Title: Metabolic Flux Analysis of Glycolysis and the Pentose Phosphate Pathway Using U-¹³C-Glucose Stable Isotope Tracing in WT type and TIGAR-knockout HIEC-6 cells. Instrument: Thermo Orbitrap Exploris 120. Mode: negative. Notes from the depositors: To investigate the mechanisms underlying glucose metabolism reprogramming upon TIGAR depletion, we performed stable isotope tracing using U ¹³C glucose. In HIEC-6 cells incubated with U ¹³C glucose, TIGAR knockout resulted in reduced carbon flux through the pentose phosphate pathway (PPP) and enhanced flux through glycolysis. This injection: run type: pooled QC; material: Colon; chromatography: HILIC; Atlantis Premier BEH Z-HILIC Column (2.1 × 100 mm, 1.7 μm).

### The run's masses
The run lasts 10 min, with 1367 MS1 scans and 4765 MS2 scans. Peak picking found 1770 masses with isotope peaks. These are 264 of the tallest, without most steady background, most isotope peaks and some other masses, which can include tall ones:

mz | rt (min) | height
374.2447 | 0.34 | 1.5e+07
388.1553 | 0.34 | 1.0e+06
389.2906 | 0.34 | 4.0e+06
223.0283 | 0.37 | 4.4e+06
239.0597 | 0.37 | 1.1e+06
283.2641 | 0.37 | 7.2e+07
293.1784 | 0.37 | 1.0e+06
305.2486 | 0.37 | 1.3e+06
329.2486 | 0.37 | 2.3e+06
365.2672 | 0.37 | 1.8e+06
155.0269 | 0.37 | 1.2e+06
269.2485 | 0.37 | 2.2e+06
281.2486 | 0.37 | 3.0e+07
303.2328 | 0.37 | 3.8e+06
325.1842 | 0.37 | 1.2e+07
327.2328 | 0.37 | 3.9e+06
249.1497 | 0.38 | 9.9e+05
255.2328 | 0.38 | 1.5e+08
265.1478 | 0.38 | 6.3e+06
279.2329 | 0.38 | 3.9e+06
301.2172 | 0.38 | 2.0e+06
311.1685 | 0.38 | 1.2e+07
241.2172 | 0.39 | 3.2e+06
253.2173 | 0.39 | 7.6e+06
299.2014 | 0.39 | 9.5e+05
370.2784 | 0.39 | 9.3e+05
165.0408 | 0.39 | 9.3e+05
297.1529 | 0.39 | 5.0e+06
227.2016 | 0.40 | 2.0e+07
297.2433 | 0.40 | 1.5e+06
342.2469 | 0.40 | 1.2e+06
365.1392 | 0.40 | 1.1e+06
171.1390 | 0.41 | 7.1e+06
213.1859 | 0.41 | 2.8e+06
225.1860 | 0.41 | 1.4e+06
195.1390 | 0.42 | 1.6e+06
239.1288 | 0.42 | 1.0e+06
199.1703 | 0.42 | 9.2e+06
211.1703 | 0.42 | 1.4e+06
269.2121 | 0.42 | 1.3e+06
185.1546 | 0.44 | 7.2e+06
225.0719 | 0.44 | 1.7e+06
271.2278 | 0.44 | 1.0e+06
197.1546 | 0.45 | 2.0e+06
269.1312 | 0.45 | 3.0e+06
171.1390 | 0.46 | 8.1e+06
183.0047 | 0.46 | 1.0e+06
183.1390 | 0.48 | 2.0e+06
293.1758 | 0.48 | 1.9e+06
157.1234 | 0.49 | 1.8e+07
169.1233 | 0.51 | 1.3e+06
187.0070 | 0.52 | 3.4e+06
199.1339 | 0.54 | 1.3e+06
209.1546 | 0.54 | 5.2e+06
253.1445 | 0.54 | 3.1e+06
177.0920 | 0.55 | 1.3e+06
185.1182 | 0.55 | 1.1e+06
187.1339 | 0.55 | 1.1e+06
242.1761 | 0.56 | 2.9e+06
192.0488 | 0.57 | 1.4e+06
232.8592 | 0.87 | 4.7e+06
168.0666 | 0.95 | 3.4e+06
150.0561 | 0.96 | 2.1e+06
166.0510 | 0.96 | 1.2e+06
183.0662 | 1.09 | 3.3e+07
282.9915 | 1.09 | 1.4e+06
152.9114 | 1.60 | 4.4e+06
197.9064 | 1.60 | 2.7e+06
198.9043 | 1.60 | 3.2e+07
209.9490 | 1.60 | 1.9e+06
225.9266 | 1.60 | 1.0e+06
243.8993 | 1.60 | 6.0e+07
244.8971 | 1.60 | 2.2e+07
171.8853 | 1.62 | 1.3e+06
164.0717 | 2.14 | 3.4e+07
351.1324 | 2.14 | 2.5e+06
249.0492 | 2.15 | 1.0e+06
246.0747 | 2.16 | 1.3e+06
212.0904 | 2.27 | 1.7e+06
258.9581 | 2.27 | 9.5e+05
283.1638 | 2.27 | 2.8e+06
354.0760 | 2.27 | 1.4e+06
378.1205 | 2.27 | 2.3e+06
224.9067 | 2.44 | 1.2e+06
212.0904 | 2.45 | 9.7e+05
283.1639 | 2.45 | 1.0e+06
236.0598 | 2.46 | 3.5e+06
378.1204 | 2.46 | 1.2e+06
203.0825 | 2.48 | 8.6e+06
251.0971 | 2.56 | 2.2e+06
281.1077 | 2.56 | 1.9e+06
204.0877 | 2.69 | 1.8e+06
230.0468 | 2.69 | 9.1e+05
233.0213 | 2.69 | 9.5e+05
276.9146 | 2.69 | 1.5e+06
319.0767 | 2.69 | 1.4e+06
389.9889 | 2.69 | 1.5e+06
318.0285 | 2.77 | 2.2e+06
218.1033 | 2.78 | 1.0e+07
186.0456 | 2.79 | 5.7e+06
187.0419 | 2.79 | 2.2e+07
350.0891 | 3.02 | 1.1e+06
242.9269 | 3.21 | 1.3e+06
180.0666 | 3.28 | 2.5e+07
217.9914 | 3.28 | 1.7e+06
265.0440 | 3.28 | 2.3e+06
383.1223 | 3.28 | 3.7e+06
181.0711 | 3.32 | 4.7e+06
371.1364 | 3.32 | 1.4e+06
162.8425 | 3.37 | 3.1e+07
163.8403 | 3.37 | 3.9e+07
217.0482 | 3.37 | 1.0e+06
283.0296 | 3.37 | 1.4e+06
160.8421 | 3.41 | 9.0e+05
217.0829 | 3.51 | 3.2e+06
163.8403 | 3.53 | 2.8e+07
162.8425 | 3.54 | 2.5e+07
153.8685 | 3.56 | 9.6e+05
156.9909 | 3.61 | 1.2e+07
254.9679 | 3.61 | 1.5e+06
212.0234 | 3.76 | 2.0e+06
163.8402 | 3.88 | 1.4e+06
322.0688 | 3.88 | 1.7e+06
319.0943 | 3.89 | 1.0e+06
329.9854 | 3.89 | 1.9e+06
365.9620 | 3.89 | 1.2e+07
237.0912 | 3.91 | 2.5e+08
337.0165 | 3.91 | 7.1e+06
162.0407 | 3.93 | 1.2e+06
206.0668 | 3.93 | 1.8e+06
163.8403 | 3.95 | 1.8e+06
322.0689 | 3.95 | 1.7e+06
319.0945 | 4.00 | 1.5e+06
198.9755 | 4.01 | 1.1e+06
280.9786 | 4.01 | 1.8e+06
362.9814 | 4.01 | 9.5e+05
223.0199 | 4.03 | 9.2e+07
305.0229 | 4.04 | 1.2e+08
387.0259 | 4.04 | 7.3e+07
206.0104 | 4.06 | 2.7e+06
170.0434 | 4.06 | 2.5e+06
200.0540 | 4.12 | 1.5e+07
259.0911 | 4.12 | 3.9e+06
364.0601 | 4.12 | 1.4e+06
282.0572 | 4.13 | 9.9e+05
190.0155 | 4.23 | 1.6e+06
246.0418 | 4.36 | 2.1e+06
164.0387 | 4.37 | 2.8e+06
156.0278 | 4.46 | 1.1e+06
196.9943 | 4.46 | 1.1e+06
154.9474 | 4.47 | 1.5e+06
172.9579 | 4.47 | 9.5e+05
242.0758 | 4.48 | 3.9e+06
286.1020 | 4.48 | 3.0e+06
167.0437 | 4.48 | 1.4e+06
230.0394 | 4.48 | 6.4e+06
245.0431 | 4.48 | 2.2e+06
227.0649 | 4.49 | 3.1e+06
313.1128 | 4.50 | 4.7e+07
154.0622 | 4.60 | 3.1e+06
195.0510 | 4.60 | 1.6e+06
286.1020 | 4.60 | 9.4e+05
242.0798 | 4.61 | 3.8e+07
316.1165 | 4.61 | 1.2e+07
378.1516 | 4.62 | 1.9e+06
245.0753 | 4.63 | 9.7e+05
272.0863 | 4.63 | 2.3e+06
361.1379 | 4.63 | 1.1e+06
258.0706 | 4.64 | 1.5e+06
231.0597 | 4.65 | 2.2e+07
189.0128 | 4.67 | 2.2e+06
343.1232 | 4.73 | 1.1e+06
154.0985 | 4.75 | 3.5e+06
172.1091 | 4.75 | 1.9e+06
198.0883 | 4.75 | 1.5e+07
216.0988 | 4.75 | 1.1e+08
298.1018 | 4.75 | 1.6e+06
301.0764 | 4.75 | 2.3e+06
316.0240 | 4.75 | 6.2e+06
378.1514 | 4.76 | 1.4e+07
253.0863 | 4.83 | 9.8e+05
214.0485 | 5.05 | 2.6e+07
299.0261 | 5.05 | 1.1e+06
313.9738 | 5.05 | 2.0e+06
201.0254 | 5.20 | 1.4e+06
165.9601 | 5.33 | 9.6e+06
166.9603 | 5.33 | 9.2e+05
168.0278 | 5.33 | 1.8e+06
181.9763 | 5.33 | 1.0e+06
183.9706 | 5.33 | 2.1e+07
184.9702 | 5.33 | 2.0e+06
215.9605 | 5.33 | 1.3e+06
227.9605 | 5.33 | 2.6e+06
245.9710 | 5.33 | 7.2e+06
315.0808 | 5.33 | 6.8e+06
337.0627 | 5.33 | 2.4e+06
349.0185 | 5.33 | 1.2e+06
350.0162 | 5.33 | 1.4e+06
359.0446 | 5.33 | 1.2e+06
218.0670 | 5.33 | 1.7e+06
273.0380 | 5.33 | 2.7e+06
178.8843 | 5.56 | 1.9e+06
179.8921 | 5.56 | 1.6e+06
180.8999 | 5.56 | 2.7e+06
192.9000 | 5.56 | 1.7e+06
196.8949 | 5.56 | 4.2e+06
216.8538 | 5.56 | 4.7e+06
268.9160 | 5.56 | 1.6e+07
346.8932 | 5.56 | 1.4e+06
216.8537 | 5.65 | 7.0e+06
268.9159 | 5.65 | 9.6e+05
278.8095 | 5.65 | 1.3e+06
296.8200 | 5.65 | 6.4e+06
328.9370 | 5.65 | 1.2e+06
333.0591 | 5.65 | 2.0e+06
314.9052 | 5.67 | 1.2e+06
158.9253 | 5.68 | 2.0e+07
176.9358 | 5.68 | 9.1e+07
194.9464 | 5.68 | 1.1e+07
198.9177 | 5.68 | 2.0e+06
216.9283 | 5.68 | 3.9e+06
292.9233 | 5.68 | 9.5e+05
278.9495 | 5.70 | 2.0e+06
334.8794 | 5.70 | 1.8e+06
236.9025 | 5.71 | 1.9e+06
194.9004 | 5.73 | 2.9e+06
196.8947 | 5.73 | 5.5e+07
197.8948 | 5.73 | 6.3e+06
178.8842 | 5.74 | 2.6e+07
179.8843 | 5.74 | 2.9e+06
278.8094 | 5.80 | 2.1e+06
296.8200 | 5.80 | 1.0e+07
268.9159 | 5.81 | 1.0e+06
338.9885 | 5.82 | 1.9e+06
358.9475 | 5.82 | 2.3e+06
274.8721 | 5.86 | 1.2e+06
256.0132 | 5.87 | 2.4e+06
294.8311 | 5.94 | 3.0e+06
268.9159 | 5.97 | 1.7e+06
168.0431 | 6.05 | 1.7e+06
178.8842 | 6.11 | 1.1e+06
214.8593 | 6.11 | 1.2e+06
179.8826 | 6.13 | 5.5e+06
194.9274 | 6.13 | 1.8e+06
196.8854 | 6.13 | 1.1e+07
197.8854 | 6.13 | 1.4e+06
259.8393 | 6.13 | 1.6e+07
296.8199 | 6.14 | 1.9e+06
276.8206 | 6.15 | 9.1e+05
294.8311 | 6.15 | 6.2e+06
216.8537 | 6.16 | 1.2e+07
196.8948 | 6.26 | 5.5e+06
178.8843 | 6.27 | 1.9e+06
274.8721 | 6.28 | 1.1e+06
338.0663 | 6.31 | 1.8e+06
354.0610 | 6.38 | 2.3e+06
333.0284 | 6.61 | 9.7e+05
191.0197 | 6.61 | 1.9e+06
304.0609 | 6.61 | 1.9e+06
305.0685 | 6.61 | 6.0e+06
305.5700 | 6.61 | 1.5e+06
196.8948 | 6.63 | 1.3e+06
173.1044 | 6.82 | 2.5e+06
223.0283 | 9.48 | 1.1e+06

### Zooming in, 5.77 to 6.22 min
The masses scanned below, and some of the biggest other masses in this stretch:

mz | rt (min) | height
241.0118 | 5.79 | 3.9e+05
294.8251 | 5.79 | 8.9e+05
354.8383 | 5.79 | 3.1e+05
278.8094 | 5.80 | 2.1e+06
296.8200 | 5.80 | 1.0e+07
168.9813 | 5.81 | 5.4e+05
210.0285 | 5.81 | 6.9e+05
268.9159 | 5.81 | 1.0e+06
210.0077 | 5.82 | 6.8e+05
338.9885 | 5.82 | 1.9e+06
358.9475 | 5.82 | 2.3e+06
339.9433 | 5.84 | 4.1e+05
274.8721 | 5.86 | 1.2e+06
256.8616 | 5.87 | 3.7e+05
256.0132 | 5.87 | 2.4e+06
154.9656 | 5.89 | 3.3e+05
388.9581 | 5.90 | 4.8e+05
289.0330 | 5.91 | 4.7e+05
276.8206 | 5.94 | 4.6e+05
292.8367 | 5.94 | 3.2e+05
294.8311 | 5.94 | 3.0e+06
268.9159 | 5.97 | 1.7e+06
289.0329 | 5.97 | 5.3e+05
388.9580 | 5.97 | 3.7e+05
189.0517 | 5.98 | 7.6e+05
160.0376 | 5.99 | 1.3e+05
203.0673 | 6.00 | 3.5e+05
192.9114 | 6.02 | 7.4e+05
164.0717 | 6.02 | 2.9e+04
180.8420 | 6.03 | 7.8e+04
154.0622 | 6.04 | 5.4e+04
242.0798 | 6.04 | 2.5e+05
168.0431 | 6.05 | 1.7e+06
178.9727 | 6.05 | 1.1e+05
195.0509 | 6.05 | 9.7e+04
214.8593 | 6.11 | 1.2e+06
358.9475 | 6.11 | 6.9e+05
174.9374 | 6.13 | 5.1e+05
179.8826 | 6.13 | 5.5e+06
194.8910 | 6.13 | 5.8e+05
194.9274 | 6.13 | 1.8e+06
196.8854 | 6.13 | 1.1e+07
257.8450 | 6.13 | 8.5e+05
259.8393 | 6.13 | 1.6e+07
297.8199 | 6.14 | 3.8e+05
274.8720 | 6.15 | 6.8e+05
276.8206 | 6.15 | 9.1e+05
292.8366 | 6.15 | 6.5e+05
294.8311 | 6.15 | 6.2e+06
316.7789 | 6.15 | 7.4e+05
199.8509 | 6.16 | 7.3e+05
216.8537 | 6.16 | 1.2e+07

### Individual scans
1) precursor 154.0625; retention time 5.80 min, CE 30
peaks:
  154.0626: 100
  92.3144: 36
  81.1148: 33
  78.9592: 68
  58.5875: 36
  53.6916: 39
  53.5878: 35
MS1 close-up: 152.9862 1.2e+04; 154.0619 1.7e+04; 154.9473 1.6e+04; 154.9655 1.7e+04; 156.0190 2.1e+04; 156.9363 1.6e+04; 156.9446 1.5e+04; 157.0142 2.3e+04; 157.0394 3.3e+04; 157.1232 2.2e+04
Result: Ion formula probably C6H8N3O2-. This scan alone may not settle the call. Some main peaks are unassigned, so the spectrum may be mixed.

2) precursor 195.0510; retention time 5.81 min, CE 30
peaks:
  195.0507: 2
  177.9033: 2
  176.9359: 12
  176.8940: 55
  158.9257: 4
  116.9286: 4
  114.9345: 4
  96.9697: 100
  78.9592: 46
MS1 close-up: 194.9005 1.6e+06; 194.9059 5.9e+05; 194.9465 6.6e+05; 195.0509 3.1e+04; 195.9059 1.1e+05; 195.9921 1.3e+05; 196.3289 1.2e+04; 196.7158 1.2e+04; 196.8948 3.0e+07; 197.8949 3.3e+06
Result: Ion formula probably C6H11O7-. The spectrum may be mixed.

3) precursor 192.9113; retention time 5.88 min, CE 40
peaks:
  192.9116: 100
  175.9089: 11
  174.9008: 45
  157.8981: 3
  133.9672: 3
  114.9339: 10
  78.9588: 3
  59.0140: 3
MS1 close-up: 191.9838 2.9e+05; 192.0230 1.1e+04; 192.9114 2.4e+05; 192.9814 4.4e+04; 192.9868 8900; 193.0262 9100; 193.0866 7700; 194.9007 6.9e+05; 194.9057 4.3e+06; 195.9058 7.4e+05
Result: Likely inorganic or metal-containing ion.

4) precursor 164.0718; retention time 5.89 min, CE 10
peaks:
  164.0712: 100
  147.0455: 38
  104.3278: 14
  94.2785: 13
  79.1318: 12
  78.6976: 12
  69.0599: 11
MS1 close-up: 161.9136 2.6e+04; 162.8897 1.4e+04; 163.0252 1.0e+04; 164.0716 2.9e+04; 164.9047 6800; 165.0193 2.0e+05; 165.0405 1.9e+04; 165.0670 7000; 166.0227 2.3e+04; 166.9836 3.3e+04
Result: Composition C9H10NO2-; not identified further. This scan alone may not settle the call.

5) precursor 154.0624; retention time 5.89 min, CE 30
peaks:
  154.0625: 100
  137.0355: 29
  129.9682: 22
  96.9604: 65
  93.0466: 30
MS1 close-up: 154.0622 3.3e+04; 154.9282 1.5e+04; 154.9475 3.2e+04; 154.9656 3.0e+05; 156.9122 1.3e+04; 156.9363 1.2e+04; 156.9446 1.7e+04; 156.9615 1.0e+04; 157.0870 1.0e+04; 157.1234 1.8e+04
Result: Ion formula probably C6H8N3O2-.

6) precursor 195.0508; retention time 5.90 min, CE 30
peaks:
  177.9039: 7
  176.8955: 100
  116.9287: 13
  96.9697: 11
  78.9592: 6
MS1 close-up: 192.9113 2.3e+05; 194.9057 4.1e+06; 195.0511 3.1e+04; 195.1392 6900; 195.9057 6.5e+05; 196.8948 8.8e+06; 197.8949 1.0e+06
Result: Ion formula probably C6H11O7-. The spectrum may be mixed.

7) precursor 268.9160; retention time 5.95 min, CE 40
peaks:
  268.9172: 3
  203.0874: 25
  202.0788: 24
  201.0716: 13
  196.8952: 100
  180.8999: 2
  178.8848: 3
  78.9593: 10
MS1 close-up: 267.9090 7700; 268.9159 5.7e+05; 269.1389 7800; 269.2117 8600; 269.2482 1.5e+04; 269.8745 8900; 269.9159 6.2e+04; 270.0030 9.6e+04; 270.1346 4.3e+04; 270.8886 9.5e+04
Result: Likely inorganic or metal-containing ion.

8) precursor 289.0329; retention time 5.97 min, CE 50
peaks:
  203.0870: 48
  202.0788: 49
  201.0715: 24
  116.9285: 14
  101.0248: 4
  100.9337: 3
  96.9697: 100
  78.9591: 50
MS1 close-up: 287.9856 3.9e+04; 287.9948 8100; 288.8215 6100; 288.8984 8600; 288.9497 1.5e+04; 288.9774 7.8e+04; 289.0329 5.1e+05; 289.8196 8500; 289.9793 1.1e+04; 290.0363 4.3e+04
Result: Ion formula probably C7H14O10P-. This spectrum alone may not be enough to confirm it.
Chance of each structure for C7H15O10P [M-H]-:
O=C(C(O)C(O)CO)C(O)C(O)COP(=O)(O)O 0.15
O=P(O)(O)OCC1(O)OC(CO)C(O)C(O)C1O 0.04
glycero-manno-heptose 7-phosphate, O=P(O)(O)OCC(O)C1OC(O)C(O)C(O)C1O 0.03
other 0.78
Assigned peaks:
m/z 78.9591 O3P-
m/z 96.9697 H2O4P- loss of C7H12O6
m/z 101.0248 C4H5O3- loss of C3H9O7P

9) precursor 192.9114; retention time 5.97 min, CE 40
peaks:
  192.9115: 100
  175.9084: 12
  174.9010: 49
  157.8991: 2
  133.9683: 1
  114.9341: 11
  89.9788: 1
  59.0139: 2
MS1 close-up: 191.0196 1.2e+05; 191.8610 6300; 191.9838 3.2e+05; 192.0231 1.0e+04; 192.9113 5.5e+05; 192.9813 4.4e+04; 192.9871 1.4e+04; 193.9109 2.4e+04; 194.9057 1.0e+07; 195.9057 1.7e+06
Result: Likely inorganic or metal-containing ion.

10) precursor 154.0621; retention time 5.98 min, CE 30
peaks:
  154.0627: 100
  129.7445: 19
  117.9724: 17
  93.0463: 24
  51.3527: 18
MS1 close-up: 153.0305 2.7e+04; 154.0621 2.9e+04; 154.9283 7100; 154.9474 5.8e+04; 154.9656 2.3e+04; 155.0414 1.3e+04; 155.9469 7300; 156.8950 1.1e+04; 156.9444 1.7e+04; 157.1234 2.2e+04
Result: Composition C6H8N3O2-; not identified further. This scan alone may not settle the call.

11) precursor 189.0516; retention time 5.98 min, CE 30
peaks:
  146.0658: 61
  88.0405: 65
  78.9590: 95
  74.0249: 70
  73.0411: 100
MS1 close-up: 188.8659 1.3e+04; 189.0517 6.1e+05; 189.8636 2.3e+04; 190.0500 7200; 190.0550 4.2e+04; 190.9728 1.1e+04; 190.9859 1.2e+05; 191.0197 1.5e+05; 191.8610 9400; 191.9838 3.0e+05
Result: Likely formula C6H10N2O5 ([M-H]-, ion C6H9N2O5-).
Chance of each structure for C6H10N2O5 [M-H]-:
Glycyl-dl-aspartic acid, NCC(=O)NC(CC(=O)O)C(=O)O 0.43
other 0.57
Assigned peaks:
m/z 73.0411 C2H5N2O- loss of C4H4O4
m/z 74.0249 C2H4NO2- loss of C4H5NO3
m/z 88.0405 C3H6NO2- loss of C3H3NO3

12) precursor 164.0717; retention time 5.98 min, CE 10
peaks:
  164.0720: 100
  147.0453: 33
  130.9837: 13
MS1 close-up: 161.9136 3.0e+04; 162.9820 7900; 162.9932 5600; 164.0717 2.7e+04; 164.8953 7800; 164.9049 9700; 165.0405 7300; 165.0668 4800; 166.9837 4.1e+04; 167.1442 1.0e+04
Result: Likely formula C9H11NO2 ([M-H]-, ion C9H10NO2-). This scan alone may not settle the call.
Chance of each structure for C9H11NO2 [M-H]-:
4-(2-aminocyclopropyl)benzene-1,3-diol, NC1CC1c1ccc(O)cc1O 0.06
Phenylalanine, NC(Cc1ccccc1)C(=O)O 0.04
other 0.90
Assigned peaks:
m/z 147.0453 C9H7O2- loss of NH3
m/z 164.0720 C9H10NO2- (precursor)

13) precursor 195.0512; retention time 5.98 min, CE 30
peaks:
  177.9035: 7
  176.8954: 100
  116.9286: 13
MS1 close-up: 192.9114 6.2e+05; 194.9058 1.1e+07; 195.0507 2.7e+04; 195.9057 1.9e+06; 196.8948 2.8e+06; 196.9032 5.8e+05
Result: Ion formula probably C6H11O7-. The spectrum may be mixed.

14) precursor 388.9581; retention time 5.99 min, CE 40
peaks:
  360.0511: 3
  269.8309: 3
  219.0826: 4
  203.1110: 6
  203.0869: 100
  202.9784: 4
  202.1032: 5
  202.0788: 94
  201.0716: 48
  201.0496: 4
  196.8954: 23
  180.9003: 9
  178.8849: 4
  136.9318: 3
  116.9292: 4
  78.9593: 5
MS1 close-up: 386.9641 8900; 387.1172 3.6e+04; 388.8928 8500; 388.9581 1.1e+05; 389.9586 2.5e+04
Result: Likely inorganic or metal-containing ion.

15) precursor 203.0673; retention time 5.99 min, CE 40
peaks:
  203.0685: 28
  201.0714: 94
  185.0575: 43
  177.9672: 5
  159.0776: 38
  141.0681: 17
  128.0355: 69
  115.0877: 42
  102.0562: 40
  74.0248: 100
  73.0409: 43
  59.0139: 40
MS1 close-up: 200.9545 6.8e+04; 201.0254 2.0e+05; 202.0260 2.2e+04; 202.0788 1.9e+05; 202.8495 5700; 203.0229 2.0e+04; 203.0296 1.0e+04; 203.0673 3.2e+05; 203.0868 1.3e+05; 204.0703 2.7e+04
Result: [M-H]- of C7H12N2O5; a weak lead is glycyl-glutamate, NCC(=O)NC(CCC(=O)O)C(=O)O or something close to it. Class: Carboxylic acids and derivatives.
Assigned peaks:
m/z 59.0139 C2H3O2- loss of C5H8N2O3
m/z 73.0409 C2H5N2O- loss of C5H6O4
m/z 74.0248 C2H4NO2- loss of C5H7NO3
m/z 102.0562 C4H8NO2- loss of C3H3NO3
m/z 115.0877 C5H11N2O- loss of C2O4
m/z 128.0355 C5H6NO3- loss of C2H5NO2
m/z 159.0776 C6H11N2O3- loss of CO2
m/z 185.0575 C7H9N2O4- loss of H2O
m/z 203.0685 C7H11N2O5- (precursor)

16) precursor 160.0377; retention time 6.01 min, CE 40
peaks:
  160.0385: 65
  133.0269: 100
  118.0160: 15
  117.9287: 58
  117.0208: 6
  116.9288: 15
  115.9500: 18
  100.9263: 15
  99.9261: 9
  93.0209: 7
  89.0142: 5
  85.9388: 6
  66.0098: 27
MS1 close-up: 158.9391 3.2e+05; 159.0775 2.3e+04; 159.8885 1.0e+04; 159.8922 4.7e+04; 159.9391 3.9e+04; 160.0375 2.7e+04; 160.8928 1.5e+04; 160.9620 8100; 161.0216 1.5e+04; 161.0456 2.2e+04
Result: Ion formula probably C5H2N7-. The spectrum may be mixed.
Chance of each structure for C5H3N7 [M-H]-:
N#CNc1nc(N)nc(C#N)n1 (in silico) 0.13
other 0.87

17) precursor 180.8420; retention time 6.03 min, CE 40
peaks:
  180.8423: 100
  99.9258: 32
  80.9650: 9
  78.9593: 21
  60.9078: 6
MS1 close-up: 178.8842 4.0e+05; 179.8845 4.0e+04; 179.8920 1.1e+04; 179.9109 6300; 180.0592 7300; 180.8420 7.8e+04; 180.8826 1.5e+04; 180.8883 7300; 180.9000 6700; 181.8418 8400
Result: Likely inorganic or metal-containing ion.

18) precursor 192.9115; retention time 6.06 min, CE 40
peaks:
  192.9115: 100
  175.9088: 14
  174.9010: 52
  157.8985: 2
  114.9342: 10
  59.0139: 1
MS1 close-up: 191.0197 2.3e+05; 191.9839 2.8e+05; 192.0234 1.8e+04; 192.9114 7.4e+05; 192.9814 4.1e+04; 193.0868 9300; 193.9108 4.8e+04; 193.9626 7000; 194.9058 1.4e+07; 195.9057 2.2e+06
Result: Likely inorganic or metal-containing ion.

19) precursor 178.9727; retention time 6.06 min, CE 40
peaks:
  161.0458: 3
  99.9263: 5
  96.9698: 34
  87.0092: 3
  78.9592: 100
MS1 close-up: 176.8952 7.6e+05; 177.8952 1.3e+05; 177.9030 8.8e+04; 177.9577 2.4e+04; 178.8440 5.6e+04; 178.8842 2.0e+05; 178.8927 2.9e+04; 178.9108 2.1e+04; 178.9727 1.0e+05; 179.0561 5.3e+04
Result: Probably not a sample metabolite as such: salt cluster ion, C2H5O6PNa-. The spectrum may be mixed.

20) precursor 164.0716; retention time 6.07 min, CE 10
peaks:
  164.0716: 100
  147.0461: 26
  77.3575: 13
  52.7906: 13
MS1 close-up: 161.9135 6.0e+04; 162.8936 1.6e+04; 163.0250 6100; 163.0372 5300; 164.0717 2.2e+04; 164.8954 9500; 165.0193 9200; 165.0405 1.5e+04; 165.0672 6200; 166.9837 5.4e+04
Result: Likely formula C9H11NO2 ([M-H]-, ion C9H10NO2-). This scan alone may not settle the call.
Chance of each structure for C9H11NO2 [M-H]-:
4-(2-aminocyclopropyl)benzene-1,3-diol, NC1CC1c1ccc(O)cc1O 0.06
Phenylalanine, NC(Cc1ccccc1)C(=O)O 0.04
other 0.90
Assigned peaks:
m/z 147.0461 C9H7O2- loss of NH3
m/z 164.0716 C9H10NO2- (precursor)

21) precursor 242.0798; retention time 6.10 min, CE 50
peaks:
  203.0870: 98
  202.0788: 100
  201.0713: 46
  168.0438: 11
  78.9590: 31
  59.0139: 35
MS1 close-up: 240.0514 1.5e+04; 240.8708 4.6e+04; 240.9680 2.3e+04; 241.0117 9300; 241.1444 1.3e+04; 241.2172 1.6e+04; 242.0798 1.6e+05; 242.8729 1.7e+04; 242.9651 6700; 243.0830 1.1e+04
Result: Ion formula probably C7H17NO6P-. This spectrum alone may not be enough to confirm it. Some main peaks are unassigned, so the spectrum may be mixed.

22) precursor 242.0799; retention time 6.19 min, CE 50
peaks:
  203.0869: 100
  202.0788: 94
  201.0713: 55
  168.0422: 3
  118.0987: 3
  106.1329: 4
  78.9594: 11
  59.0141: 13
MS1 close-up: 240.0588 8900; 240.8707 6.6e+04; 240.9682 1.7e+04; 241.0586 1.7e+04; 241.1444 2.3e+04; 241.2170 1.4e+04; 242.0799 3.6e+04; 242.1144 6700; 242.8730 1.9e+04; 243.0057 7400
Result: Ion formula probably C7H17NO6P-. This spectrum alone may not be enough to confirm it. Some main peaks are unassigned, so the spectrum may be mixed.

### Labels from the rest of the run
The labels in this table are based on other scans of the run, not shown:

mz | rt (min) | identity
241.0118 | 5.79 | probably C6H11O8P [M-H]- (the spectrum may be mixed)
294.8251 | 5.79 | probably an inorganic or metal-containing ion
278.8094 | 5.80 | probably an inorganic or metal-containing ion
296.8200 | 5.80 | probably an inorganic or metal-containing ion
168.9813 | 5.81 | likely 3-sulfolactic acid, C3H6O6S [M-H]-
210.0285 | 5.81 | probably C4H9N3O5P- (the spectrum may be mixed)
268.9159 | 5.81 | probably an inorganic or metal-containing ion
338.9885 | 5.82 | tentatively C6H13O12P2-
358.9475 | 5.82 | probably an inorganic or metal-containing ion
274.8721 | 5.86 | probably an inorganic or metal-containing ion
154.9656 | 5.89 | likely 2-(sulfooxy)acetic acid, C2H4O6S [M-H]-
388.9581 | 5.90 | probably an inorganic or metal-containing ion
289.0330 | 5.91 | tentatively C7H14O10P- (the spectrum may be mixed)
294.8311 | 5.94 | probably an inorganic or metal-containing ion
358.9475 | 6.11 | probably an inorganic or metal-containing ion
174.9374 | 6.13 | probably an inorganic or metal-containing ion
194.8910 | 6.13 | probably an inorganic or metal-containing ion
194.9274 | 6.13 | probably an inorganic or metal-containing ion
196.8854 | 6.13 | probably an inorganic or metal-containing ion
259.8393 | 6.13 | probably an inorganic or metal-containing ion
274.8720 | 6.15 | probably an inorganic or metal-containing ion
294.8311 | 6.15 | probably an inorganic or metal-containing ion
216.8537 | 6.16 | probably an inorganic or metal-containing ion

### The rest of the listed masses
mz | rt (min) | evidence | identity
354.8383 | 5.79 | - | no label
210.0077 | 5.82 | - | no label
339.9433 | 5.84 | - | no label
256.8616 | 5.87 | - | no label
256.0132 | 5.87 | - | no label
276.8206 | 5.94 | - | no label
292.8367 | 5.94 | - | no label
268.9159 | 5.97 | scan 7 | probably an inorganic or metal-containing ion
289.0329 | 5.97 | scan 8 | tentatively C7H14O10P-
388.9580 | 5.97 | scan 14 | probably an inorganic or metal-containing ion
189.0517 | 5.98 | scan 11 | probably C6H10N2O5 [M-H]-
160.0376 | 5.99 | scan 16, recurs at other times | tentatively C5H2N7- (the spectrum may be mixed) (perhaps background, or a peak's tail)
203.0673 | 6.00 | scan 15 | tentatively glycyl-glutamate or an isomer, C7H12N2O5 [M-H]-
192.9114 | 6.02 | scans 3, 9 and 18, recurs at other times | probably an inorganic or metal-containing ion (perhaps background, or a peak's tail)
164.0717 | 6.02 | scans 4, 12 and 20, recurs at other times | probably C9H11NO2 [M-H]- (perhaps background, or a peak's tail)
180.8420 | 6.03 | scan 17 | probably an inorganic or metal-containing ion
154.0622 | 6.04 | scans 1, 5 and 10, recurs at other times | tentatively C6H8N3O2- (the spectrum may be mixed) (perhaps background, or a peak's tail)
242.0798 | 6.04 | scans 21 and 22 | tentatively C7H17NO6P- (the spectrum may be mixed)
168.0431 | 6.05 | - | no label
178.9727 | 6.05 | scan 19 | probably a salt cluster ion
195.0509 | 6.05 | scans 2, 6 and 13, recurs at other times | tentatively C6H11O7- (the spectrum may be mixed) (perhaps background, or a peak's tail)
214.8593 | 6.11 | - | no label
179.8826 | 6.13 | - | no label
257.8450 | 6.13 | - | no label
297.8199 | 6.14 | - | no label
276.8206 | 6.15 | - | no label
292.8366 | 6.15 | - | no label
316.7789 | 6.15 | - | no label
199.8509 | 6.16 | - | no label